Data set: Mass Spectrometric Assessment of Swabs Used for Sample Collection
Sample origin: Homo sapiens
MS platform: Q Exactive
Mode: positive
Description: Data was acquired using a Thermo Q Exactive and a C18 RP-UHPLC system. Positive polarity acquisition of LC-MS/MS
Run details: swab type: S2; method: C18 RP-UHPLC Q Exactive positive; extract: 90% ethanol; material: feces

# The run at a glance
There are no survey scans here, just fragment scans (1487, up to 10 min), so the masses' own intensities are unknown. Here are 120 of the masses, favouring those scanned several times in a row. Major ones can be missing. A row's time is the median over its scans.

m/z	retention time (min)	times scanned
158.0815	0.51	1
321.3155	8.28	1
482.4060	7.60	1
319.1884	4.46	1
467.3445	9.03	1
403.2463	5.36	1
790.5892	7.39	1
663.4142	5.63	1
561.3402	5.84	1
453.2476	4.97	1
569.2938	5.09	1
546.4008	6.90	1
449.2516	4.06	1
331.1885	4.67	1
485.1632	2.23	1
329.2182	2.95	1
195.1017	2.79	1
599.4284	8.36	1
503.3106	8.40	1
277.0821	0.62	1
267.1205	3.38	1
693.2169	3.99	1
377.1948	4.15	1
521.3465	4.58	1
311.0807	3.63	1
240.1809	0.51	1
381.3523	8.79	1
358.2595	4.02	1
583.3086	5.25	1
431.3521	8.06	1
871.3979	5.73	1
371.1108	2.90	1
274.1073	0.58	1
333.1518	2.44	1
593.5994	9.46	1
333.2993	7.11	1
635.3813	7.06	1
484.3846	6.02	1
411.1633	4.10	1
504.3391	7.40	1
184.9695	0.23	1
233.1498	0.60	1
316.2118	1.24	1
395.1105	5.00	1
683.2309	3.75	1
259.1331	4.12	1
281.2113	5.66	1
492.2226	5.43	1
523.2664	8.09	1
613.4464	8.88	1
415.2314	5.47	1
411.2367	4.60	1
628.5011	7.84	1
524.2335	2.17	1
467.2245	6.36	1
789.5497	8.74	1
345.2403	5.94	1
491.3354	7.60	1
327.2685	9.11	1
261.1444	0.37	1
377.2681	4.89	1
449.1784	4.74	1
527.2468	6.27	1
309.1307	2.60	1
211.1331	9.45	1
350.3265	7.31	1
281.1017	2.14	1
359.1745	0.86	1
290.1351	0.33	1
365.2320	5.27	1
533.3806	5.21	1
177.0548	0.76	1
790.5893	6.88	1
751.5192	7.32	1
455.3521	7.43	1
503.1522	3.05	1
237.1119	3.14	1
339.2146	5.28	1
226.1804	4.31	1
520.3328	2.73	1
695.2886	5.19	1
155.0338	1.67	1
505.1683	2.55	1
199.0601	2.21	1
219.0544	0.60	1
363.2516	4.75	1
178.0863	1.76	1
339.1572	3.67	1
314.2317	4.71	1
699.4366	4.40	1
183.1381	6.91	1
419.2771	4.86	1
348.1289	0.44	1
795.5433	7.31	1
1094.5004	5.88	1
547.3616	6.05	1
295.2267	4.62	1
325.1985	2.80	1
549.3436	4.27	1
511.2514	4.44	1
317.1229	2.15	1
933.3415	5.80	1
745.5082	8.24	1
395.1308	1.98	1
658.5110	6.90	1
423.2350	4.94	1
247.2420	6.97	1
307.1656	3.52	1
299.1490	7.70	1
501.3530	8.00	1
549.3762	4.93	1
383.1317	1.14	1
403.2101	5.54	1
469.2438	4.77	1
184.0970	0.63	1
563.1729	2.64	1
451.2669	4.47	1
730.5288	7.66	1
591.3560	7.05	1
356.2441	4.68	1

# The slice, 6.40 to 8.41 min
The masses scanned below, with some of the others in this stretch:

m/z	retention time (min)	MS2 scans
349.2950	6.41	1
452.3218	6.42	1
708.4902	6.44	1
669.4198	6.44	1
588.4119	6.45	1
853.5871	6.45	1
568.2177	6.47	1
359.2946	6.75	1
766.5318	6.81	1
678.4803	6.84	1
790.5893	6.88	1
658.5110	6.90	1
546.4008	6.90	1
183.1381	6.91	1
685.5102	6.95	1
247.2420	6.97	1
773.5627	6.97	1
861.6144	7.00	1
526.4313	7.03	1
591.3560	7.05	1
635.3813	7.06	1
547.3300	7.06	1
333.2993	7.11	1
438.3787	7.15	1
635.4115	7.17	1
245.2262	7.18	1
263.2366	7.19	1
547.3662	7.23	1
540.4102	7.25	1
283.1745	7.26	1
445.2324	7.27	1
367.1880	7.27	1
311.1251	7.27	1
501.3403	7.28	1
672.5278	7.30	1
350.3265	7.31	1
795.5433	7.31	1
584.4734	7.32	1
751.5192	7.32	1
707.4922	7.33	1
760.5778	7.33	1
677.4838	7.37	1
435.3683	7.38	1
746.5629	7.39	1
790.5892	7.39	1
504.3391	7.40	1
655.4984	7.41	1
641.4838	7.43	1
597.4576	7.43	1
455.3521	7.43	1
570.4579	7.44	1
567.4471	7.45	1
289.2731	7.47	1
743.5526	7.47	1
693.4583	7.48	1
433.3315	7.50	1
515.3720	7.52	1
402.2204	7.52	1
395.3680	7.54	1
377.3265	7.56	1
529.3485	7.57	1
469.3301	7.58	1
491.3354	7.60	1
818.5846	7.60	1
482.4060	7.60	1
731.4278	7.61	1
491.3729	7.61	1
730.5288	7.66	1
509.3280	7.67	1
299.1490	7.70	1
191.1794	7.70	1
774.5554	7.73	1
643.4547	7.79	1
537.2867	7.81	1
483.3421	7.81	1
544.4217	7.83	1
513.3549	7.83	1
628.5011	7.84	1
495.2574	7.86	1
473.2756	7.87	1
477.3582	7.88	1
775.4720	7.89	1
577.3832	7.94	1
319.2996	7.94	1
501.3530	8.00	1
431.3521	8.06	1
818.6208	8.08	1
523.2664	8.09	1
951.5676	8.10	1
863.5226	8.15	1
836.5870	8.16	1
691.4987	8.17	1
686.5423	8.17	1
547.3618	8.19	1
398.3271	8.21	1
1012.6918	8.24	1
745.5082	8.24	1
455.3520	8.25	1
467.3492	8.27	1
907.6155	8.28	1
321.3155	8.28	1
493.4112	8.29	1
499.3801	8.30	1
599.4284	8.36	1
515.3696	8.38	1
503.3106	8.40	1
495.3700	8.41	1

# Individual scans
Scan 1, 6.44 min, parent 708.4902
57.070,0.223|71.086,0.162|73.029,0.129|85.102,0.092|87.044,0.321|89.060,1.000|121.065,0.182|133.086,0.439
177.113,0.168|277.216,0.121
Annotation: [M+NH4]+ of C36H66O12; best candidate, uncertain: Octoxynol-11, CC(C)(C)CC(C)(C)c1ccc(OCCOCCOCCOCCOCCOCCOCCOCCOCCOCCOCCO)cc1. Class: Benzene and substituted derivatives.
Candidates for C36H66O12 [M+NH4]+, with the chance of each: Octoxynol-11, CC(C)(C)CC(C)(C)c1ccc(OCCOCCOCCOCCOCCOCCOCCOCCOCCOCCOCCO)cc1, p=0.60; something else, p=0.40
Peak formulas, by exact mass: 277.216 C18H29O2+; 177.113 C8H17O4+; 133.086 C6H13O3+; 121.065 C8H9O+; 89.060 C4H9O2+; 87.044 C4H7O2+; 85.102 C6H13+; 73.029 C3H5O2+; 71.086 C5H11+; 57.070 C4H9+

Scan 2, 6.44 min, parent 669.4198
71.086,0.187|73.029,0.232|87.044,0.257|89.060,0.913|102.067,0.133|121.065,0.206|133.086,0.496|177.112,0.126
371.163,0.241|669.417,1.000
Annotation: Ion C34H62NaO11+, likely [M+Na]+ of C34H62O11; structure open. Another ion of the same compound would help confirm this.
Peak formulas, by exact mass: 669.417 C34H62NaO11+ (precursor); 177.112 C8H17O4+; 133.086 C6H13O3+; 121.065 C8H9O+; 89.060 C4H9O2+; 87.044 C4H7O2+; 73.029 C3H5O2+; 71.086 C5H11+

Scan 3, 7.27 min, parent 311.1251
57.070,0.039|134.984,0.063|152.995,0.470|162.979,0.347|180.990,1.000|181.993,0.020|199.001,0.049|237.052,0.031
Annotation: Tentative formulas, best first: C12H24O7P+ 0.82. If right, neutral C12H23O7P, [M+H]+. Assuming C12H24O7P+: assigned ions: 199.001 C4H8O7P+, 180.990 C4H6O6P+, 162.979 C4H4O5P+, 152.995 C3H6O5P+, 134.984 C3H4O4P+.

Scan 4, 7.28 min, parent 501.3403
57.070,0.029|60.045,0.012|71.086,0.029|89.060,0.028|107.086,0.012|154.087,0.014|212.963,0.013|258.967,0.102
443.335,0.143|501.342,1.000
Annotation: Tentatively CCCCCCCCCCCCCOCCOCCOCCOCCOCCOCC(=O)O or a related isomer (C25H50O8, [M+Na]+).
Peak formulas, by exact mass: 501.342 C25H50NaO8+ (precursor); 107.086 C8H11+; 89.060 C4H9O2+; 71.086 C5H11+; 57.070 C4H9+

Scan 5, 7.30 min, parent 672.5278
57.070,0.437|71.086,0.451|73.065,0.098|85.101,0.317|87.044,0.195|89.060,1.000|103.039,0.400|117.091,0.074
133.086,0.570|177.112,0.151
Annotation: Tentatively CCCCCCCCCCCCCCOCCOCCOCCOCCOCCOCCOCCOCCOCCOCCO or a related isomer (C34H70O11, [M+NH4]+).
Peak formulas, by exact mass: 177.112 C8H17O4+; 133.086 C6H13O3+; 117.091 C6H13O2+; 103.039 C4H7O3+; 89.060 C4H9O2+; 87.044 C4H7O2+; 85.101 C6H13+; 73.065 C4H9O+; 71.086 C5H11+; 57.070 C4H9+

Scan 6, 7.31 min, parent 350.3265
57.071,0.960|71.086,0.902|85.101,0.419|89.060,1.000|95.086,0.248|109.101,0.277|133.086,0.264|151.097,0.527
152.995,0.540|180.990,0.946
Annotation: Tentatively 2-[2-(2-tridecoxyethoxy)ethoxy]ethanol, CCCCCCCCCCCCCOCCOCCOCCO or a related isomer (C19H40O4, [M+NH4]+).
Peak formulas, by exact mass: 151.097 C6H15O4+; 109.101 C8H13+; 95.086 C7H11+; 85.101 C6H13+; 71.086 C5H11+; 57.071 C4H9+

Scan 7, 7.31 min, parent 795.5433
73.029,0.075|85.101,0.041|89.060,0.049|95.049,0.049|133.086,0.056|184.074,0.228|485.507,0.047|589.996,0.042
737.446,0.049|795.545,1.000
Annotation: By mass alone: 95.049 C6H7O+, 89.060 C4H9O2+, 85.101 C6H13+, 73.029 C3H5O2+. Possible markers: 89.060 (polyethylene glycol unit).

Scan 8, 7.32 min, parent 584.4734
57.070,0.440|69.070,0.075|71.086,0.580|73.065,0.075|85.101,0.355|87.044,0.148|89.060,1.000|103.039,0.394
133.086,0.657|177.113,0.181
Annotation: Tentatively CCCCCCCCCCCCCCOCCOCCOCCOCCOCCOCCOCCOCCO or a related isomer (C30H62O9, [M+NH4]+).
Peak formulas, by exact mass: 177.113 C8H17O4+; 133.086 C6H13O3+; 103.039 C4H7O3+; 89.060 C4H9O2+; 87.044 C4H7O2+; 85.101 C6H13+; 73.065 C4H9O+; 71.086 C5H11+; 69.070 C5H9+; 57.070 C4H9+

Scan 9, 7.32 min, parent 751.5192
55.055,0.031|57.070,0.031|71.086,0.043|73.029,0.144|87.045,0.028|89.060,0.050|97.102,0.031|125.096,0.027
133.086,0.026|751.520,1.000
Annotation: Ion C37H76NaO13+, likely [M+Na]+ of C37H76O13; structure open. Class: Organooxygen compounds. Another ion of the same compound would help confirm this.
Peak formulas, by exact mass: 751.520 C37H76NaO13+ (precursor); 133.086 C6H13O3+; 125.096 C8H13O+; 97.102 C7H13+; 89.060 C4H9O2+; 87.045 C4H7O2+; 73.029 C3H5O2+; 71.086 C5H11+; 57.070 C4H9+; 55.055 C4H7+

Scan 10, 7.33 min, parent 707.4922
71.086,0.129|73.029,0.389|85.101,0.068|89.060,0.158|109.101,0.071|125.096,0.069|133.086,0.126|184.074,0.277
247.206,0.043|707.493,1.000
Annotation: By mass alone: 133.086 C6H13O3+, 125.096 C8H13O+, 109.101 C8H13+, 89.060 C4H9O2+, 85.101 C6H13+, 73.029 C3H5O2+, 71.086 C5H11+. Possible markers: 133.086 (polyethylene glycol unit), 89.060 (polyethylene glycol unit).

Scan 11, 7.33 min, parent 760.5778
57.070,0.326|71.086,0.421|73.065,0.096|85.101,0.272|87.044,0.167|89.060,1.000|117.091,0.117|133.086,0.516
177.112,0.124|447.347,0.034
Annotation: Tentatively CCCCCCCCCCCCCCOCCOCCOCCOCCOCCOCCOCCOCCOCCOCCOCCOCCO or a related isomer (C38H78O13, [M+NH4]+).
Peak formulas, by exact mass: 177.112 C8H17O4+; 133.086 C6H13O3+; 117.091 C6H13O2+; 89.060 C4H9O2+; 87.044 C4H7O2+; 85.101 C6H13+; 73.065 C4H9O+; 71.086 C5H11+; 57.070 C4H9+

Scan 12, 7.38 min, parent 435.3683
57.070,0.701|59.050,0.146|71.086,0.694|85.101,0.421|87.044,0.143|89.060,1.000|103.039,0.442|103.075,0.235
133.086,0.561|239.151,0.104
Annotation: Tentatively CCCCCCCCCCCCCCOCCOCCOCCOCCOCCO or a related isomer (C24H50O6, [M+H]+).
Peak formulas, by exact mass: 103.075 C5H11O2+; 103.039 C4H7O3+; 87.044 C4H7O2+; 85.101 C6H13+; 71.086 C5H11+; 59.050 C3H7O+; 57.070 C4H9+

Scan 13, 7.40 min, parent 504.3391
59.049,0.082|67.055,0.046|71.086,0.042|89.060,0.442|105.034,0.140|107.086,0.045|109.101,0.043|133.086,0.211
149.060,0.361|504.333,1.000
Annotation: By mass alone: 133.086 C6H13O3+, 109.101 C8H13+, 107.086 C8H11+, 89.060 C4H9O2+, 71.086 C5H11+, 67.055 C5H7+, 59.049 C3H7O+. Possible markers: 133.086 (polyethylene glycol unit), 89.060 (polyethylene glycol unit).

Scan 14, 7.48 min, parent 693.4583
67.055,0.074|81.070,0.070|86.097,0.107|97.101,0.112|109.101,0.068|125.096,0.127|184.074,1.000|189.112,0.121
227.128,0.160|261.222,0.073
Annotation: By mass alone: 109.101 C8H13+, 97.101 C7H13+, 86.097 C5H12N+, 81.070 C6H9+, 67.055 C5H7+.

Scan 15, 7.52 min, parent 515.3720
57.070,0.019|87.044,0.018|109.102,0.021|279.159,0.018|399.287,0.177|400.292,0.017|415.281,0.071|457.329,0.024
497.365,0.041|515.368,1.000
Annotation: Tentative formulas, best first: C30H52NaO5+ 0.16. By mass alone: 109.102 C8H13+, 87.044 C4H7O2+, 57.070 C4H9+.

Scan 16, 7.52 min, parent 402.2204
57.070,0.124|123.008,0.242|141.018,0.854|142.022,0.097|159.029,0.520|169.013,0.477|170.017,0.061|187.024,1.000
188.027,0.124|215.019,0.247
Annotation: By mass alone: 57.070 C4H9+.

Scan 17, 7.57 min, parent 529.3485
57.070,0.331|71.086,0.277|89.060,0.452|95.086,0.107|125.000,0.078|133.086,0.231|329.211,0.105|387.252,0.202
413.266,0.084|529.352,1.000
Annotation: Tentative composition C30H50NaO6+.
Peak formulas, by exact mass: 529.352 C30H50NaO6+ (precursor); 413.266 C24H38NaO4+; 329.211 C21H29O3+; 95.086 C7H11+; 71.086 C5H11+; 57.070 C4H9+

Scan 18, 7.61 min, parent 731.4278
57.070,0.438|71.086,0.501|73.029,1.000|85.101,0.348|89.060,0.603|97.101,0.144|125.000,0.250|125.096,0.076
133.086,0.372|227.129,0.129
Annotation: By mass alone: 133.086 C6H13O3+, 125.096 C8H13O+, 97.101 C7H13+, 89.060 C4H9O2+, 85.101 C6H13+, 73.029 C3H5O2+, 71.086 C5H11+, 57.070 C4H9+. Possible markers: 133.086 (polyethylene glycol unit), 89.060 (polyethylene glycol unit).

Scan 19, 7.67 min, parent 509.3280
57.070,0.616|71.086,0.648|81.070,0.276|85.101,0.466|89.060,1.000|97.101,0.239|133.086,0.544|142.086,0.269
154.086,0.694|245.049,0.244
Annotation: By mass alone: 154.086 C8H12NO2+, 133.086 C6H13O3+, 97.101 C7H13+, 89.060 C4H9O2+, 85.101 C6H13+, 81.070 C6H9+, 71.086 C5H11+, 57.070 C4H9+. Possible markers: 133.086 (polyethylene glycol unit), 89.060 (polyethylene glycol unit).

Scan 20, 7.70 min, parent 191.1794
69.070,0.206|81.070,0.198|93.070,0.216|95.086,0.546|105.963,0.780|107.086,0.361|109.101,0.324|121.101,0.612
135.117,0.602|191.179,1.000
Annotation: Ion formula C14H23+; adduct and structure open.
Peak formulas, by exact mass: 191.179 C14H23+ (precursor); 135.117 C10H15+; 121.101 C9H13+; 109.101 C8H13+; 107.086 C8H11+; 95.086 C7H11+; 93.070 C7H9+; 81.070 C6H9+; 69.070 C5H9+

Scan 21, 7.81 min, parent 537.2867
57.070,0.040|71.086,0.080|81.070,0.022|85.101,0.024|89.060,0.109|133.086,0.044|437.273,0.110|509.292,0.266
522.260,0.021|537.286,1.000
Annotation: Tentative composition C33H37N4O3+. A better scan would help confirm this.
Peak formulas, by exact mass: 537.286 C33H37N4O3+ (precursor); 509.292 C32H37N4O2+; 85.101 C6H13+; 81.070 C6H9+; 71.086 C5H11+; 57.070 C4H9+

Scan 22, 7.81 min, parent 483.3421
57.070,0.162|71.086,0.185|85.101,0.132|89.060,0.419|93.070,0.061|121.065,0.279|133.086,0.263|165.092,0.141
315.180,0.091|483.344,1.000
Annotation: By mass alone: 133.086 C6H13O3+, 121.065 C8H9O+, 93.070 C7H9+, 89.060 C4H9O2+, 85.101 C6H13+, 71.086 C5H11+, 57.070 C4H9+. Possible markers: 133.086 (polyethylene glycol unit), 89.060 (polyethylene glycol unit).

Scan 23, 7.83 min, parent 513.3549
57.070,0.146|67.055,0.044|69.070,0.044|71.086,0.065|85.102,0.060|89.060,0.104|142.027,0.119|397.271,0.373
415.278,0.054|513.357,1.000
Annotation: Tentative composition C30H50NaO5+. Another ion of the same compound would help confirm this.
Peak formulas, by exact mass: 513.357 C30H50NaO5+ (precursor); 397.271 C24H38NaO3+; 142.027 C6H6O4+•; 85.102 C6H13+; 71.086 C5H11+; 69.070 C5H9+; 67.055 C5H7+; 57.070 C4H9+

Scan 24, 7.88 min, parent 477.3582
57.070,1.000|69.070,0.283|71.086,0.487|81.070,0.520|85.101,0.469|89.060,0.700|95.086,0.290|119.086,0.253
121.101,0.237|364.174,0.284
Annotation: By mass alone: 121.101 C9H13+, 119.086 C9H11+, 95.086 C7H11+, 89.060 C4H9O2+, 85.101 C6H13+, 81.070 C6H9+, 71.086 C5H11+, 69.070 C5H9+, 57.070 C4H9+. Possible markers: 89.060 (polyethylene glycol unit).

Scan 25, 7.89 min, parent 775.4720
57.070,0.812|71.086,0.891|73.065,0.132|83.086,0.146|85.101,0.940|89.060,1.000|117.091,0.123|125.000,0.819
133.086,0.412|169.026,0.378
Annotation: By mass alone: 133.086 C6H13O3+, 117.091 C6H13O2+, 89.060 C4H9O2+, 85.101 C6H13+, 83.086 C6H11+, 73.065 C4H9O+, 71.086 C5H11+, 57.070 C4H9+. Possible markers: 133.086 (polyethylene glycol unit), 89.060 (polyethylene glycol unit).

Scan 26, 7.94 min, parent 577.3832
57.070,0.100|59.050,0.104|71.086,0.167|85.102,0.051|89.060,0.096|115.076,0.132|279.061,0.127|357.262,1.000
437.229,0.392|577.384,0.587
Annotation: Tentatively bis[2-(2-decoxyethoxy)ethyl] hydrogen phosphate, CCCCCCCCCCOCCOCCOP(=O)(O)OCCOCCOCCCCCCCCCC or a related isomer (C28H59O8P, [M+Na]+). Another ion of the same compound would help confirm this.
Peak formulas, by exact mass: 577.384 C28H59NaO8P+ (precursor); 437.229 C18H39NaO8P+; 357.262 C18H38NaO5+; 279.061 C8H17NaO7P+; 115.076 C6H11O2+; 85.102 C6H13+; 71.086 C5H11+; 59.050 C3H7O+; 57.070 C4H9+

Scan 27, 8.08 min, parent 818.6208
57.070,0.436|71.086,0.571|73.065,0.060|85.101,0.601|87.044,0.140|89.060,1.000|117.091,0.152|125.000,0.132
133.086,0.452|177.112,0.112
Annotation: Tentatively CCCCCCCCCCCCCCCOCCOCCOCCOCCOCCOCCOCCOCCOCCOCCOCCOCCOCCO or a related isomer (C41H84O14, [M+NH4]+). Class: Organooxygen compounds.
Peak formulas, by exact mass: 177.112 C8H17O4+; 133.086 C6H13O3+; 117.091 C6H13O2+; 89.060 C4H9O2+; 87.044 C4H7O2+; 85.101 C6H13+; 73.065 C4H9O+; 71.086 C5H11+; 57.070 C4H9+

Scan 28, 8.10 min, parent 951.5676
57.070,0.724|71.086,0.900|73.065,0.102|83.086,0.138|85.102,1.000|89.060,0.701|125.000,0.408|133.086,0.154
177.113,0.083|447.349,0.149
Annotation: By mass alone: 133.086 C6H13O3+, 89.060 C4H9O2+, 85.102 C6H13+, 83.086 C6H11+, 73.065 C4H9O+, 71.086 C5H11+, 57.070 C4H9+. Possible markers: 133.086 (polyethylene glycol unit), 89.060 (polyethylene glycol unit).

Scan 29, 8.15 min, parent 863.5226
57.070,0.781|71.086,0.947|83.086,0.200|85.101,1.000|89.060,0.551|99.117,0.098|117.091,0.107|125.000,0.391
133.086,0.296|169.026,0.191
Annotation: By mass alone: 133.086 C6H13O3+, 117.091 C6H13O2+, 99.117 C7H15+, 89.060 C4H9O2+, 85.101 C6H13+, 83.086 C6H11+, 71.086 C5H11+, 57.070 C4H9+. Possible markers: 133.086 (polyethylene glycol unit), 89.060 (polyethylene glycol unit).

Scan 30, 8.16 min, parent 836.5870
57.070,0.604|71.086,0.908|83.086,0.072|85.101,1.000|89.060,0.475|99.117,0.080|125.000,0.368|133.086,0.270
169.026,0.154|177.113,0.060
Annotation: By mass alone: 99.117 C7H15+, 89.060 C4H9O2+, 85.101 C6H13+, 83.086 C6H11+, 71.086 C5H11+, 57.070 C4H9+. Possible markers: 89.060 (polyethylene glycol unit).

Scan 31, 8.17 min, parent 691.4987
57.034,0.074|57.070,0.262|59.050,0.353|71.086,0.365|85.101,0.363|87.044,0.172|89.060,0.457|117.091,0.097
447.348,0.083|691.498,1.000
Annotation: Tentatively CCCCCCCCCCCCCCCOCCOCCOCCOCCOCCOCCOCCOCCOCCOCCO or a related isomer (C35H72O11, [M+Na]+). Class: Organooxygen compounds. Another ion of the same compound would help confirm this.
Peak formulas, by exact mass: 691.498 C35H72NaO11+ (precursor); 117.091 C6H13O2+; 89.060 C4H9O2+; 87.044 C4H7O2+; 85.101 C6H13+; 71.086 C5H11+; 59.050 C3H7O+; 57.070 C4H9+; 57.034 C3H5O+

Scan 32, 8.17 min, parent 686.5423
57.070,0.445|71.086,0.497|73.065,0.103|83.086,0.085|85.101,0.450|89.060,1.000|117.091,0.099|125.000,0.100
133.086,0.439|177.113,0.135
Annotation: Elutes with scan 31, and the two masses fit one molecule, C35H72O11, as [M+Na]+ there and [M+NH4]+ here. Tentatively CCCCCCCCCCCCCCCOCCOCCOCCOCCOCCOCCOCCOCCOCCOCCO or a related isomer (C35H72O11, [M+NH4]+). Class: Organooxygen compounds.
Candidates for C35H72O11 [M+NH4]+, with the chance of each: CCCCCCCCCCCCCCCOCCOCCOCCOCCOCCOCCOCCOCCOCCOCCO, p=0.40; something else, p=0.60
Peak formulas, by exact mass: 177.113 C8H17O4+; 133.086 C6H13O3+; 117.091 C6H13O2+; 89.060 C4H9O2+; 85.101 C6H13+; 83.086 C6H11+; 73.065 C4H9O+; 71.086 C5H11+; 57.070 C4H9+

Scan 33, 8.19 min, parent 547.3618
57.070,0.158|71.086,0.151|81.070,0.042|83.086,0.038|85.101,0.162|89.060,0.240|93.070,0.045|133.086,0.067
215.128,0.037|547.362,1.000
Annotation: Tentative formulas, best first: C32H51O7+ 0.58. If right, neutral C32H50O7, [M+H]+. Assuming C32H51O7+: peaks explained: 215.128 C11H19O4+, 93.070 C7H9+, 85.101 C6H13+, 83.086 C6H11+, 81.070 C6H9+, 71.086 C5H11+, 57.070 C4H9+.

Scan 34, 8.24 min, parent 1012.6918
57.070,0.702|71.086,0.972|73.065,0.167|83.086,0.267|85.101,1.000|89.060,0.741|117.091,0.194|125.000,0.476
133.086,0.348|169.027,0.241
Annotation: By mass alone: 133.086 C6H13O3+, 117.091 C6H13O2+, 89.060 C4H9O2+, 85.101 C6H13+, 83.086 C6H11+, 73.065 C4H9O+, 71.086 C5H11+, 57.070 C4H9+. Possible markers: 133.086 (polyethylene glycol unit), 89.060 (polyethylene glycol unit).

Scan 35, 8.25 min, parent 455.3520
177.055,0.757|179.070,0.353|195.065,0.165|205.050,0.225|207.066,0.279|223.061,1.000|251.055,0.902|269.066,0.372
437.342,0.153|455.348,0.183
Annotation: Ion formula C30H47O3+; adduct and structure open. A better scan would help confirm this. Some main peaks are unassigned, so the spectrum may be mixed.

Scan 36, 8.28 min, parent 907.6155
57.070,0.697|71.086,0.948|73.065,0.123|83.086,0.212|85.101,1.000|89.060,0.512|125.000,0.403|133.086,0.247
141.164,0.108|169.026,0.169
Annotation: By mass alone: 141.164 C10H21+, 133.086 C6H13O3+, 89.060 C4H9O2+, 85.101 C6H13+, 83.086 C6H11+, 73.065 C4H9O+, 71.086 C5H11+, 57.070 C4H9+. Possible markers: 133.086 (polyethylene glycol unit), 89.060 (polyethylene glycol unit).

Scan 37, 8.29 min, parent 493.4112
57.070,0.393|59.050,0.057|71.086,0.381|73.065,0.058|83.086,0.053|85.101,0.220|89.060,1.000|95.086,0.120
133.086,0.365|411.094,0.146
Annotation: Tentatively CCCCCCCCCCCCCCCOCCOCCOCCOCCOCCOCCO or a related isomer (C27H56O7, [M+H]+).
Peak formulas, by exact mass: 95.086 C7H11+; 85.101 C6H13+; 83.086 C6H11+; 73.065 C4H9O+; 71.086 C5H11+; 59.050 C3H7O+; 57.070 C4H9+

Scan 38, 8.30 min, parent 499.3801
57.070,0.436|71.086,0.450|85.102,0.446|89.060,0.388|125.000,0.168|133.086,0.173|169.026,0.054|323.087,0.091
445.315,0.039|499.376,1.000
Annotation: By mass alone: 89.060 C4H9O2+, 85.102 C6H13+, 71.086 C5H11+, 57.070 C4H9+. Possible markers: 89.060 (polyethylene glycol unit).

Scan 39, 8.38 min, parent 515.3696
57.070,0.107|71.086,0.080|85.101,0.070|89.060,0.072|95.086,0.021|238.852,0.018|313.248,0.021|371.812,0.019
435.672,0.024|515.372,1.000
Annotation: Tentative formulas, best first: C27H51N2O7+ 0.57. Assuming C27H51N2O7+: fragments: 313.248 C17H33N2O3+, 95.086 C7H11+, 85.101 C6H13+, 71.086 C5H11+, 57.070 C4H9+.

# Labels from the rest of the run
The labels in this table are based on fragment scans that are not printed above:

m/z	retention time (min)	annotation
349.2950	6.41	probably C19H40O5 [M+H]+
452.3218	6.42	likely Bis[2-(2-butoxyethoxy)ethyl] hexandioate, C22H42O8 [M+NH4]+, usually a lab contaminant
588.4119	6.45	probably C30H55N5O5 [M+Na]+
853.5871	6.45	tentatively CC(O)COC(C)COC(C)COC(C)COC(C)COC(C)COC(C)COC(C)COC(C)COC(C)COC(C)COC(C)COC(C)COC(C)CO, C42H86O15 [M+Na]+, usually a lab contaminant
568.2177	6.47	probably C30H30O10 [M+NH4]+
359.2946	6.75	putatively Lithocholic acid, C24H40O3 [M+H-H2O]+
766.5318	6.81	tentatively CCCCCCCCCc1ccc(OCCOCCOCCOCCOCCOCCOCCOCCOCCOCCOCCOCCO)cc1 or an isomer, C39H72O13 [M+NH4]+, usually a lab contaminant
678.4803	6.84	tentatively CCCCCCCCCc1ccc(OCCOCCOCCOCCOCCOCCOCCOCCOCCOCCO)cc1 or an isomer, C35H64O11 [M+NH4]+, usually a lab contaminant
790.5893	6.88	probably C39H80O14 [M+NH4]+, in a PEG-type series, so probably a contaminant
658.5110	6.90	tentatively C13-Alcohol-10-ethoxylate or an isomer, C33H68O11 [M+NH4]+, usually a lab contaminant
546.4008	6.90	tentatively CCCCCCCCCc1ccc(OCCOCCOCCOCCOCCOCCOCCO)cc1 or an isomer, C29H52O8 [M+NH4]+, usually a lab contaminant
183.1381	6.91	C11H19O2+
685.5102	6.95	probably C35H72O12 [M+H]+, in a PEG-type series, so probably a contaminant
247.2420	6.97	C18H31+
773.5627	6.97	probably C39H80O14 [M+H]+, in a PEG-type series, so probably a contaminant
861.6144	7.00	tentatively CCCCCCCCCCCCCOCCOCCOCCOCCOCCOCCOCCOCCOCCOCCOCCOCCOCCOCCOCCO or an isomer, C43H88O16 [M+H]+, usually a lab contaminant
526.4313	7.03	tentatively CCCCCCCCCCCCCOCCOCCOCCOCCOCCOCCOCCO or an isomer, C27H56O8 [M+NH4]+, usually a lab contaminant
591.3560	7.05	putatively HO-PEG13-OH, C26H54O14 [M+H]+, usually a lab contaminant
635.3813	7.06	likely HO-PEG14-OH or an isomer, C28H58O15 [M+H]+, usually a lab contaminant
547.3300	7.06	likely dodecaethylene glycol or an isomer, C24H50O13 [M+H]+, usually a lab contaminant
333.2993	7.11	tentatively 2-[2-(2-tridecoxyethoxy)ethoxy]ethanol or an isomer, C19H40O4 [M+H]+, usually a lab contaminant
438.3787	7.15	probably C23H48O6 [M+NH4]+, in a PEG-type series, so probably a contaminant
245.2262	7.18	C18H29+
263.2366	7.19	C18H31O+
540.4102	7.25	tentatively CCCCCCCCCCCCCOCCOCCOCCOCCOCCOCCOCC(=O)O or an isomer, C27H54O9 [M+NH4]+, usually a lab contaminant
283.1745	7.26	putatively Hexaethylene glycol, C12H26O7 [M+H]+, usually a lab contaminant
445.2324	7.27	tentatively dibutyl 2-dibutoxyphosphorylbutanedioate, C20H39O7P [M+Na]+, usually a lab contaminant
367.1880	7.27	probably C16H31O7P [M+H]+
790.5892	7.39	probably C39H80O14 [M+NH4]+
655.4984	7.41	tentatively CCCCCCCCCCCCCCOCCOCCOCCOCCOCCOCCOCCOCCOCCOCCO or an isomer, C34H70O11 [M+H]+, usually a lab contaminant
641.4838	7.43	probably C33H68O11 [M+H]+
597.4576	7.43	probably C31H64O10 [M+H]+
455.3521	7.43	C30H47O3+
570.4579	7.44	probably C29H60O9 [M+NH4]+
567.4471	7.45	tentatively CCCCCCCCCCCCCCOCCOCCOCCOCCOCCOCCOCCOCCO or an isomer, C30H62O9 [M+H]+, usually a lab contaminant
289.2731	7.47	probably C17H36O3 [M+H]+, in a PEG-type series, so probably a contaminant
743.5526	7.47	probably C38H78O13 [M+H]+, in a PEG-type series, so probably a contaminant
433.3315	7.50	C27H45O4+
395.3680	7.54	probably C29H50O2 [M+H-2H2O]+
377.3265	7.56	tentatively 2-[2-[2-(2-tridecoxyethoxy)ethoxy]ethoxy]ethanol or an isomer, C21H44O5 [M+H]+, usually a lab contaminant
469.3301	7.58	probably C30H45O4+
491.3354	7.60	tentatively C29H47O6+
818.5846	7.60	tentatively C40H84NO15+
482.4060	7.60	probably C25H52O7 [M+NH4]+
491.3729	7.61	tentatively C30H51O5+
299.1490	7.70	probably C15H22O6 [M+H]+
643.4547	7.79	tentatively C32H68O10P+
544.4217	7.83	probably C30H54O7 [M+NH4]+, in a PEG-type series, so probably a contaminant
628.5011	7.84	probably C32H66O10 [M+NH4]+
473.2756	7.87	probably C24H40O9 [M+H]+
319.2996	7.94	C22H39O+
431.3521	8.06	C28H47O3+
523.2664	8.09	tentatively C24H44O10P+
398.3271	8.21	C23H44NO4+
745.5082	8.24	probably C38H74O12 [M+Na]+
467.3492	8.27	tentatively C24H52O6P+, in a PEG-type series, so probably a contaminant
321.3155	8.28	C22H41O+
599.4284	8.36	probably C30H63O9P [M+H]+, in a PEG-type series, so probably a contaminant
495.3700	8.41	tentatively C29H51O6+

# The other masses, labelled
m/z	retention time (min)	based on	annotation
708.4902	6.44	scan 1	tentatively Octoxynol-11, C36H66O12 [M+NH4]+, usually a lab contaminant
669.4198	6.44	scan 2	probably C34H62O11 [M+Na]+
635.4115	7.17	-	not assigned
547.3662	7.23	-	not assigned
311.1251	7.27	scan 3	not assigned
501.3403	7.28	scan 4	tentatively CCCCCCCCCCCCCOCCOCCOCCOCCOCCOCC(=O)O or an isomer, C25H50O8 [M+Na]+, usually a lab contaminant
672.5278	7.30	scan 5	tentatively CCCCCCCCCCCCCCOCCOCCOCCOCCOCCOCCOCCOCCOCCOCCO or an isomer, C34H70O11 [M+NH4]+, usually a lab contaminant
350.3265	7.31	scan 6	tentatively 2-[2-(2-tridecoxyethoxy)ethoxy]ethanol or an isomer, C19H40O4 [M+NH4]+, usually a lab contaminant
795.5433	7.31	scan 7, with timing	probably [M+Na]+ of the molecule that gives 790.5892 (C39H80O14)
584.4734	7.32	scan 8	tentatively CCCCCCCCCCCCCCOCCOCCOCCOCCOCCOCCOCCOCCO or an isomer, C30H62O9 [M+NH4]+, usually a lab contaminant
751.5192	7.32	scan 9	probably C37H76O13 [M+Na]+
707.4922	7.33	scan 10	not assigned
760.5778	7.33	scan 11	tentatively CCCCCCCCCCCCCCOCCOCCOCCOCCOCCOCCOCCOCCOCCOCCOCCOCCO or an isomer, C38H78O13 [M+NH4]+, usually a lab contaminant
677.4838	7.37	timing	probably [M+Na]+ of the molecule that gives 672.5278 (C34H70O11), usually a lab contaminant
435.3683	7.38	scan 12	tentatively CCCCCCCCCCCCCCOCCOCCOCCOCCOCCO or an isomer, C24H50O6 [M+H]+, usually a lab contaminant
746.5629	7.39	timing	probably [M+NH4]+ of the molecule that gives 751.5192 (C37H76O13)
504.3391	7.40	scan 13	not assigned
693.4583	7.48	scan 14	not assigned
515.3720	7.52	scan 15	not assigned
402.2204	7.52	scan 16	not assigned
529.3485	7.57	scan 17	tentatively C30H50NaO6+
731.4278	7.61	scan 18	not assigned
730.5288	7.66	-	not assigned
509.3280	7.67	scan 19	not assigned
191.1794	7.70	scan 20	C14H23+
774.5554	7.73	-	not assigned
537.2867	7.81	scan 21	tentatively C33H37N4O3+
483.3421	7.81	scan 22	not assigned
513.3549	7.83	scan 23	tentatively C30H50NaO5+
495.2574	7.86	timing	probably [M+Na]+ of the molecule that gives 473.2756 (C24H40O9)
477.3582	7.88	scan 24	not assigned
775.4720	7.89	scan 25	not assigned
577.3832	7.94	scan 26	tentatively bis[2-(2-decoxyethoxy)ethyl] hydrogen phosphate or an isomer, C28H59O8P [M+Na]+
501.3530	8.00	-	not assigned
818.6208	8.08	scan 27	tentatively CCCCCCCCCCCCCCCOCCOCCOCCOCCOCCOCCOCCOCCOCCOCCOCCOCCOCCO or an isomer, C41H84O14 [M+NH4]+, usually a lab contaminant
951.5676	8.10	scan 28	not assigned
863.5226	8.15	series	probably a PEG-type polymer or detergent, one of a series with steps of C2H4O
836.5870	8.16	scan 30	not assigned
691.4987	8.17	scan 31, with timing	probably [M+Na]+ of the molecule that gives 686.5423 (C35H72O11), usually a lab contaminant
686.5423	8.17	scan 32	tentatively CCCCCCCCCCCCCCCOCCOCCOCCOCCOCCOCCOCCOCCOCCOCCO or an isomer, C35H72O11 [M+NH4]+, usually a lab contaminant
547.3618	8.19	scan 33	not assigned
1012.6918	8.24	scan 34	not assigned
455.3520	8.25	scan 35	probably C30H47O3+ (the spectrum may be mixed)
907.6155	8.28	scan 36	not assigned
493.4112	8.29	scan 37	tentatively CCCCCCCCCCCCCCCOCCOCCOCCOCCOCCOCCO or an isomer, C27H56O7 [M+H]+, usually a lab contaminant
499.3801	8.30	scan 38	not assigned
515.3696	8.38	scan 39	not assigned
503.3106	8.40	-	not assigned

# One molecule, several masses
- At 7.30 min, 2 masses probably come from one molecule, tentatively CCCCCCCCCCCCCCOCCOCCOCCOCCOCCOCCOCCOCCOCCOCCO or an isomer (C34H70O11), usually a lab contaminant: 672.5278 [M+NH4]+ and 677.4838 [M+Na]+.
- At 7.32 min, 2 masses probably come from one molecule, C37H76O13: 751.5192 [M+Na]+ and 746.5629 [M+NH4]+.
- At 7.39 min, 2 masses probably come from one molecule, C39H80O14: 790.5892 [M+NH4]+ and 795.5433 [M+Na]+.
- At 7.87 min, 2 masses probably come from one molecule, C24H40O9: 473.2756 [M+H]+ and 495.2574 [M+Na]+.
- At 8.17 min, 2 masses probably come from one molecule, tentatively CCCCCCCCCCCCCCCOCCOCCOCCOCCOCCOCCOCCOCCOCCOCCO or an isomer (C35H72O11), usually a lab contaminant: 686.5423 [M+NH4]+ and 691.4987 [M+Na]+.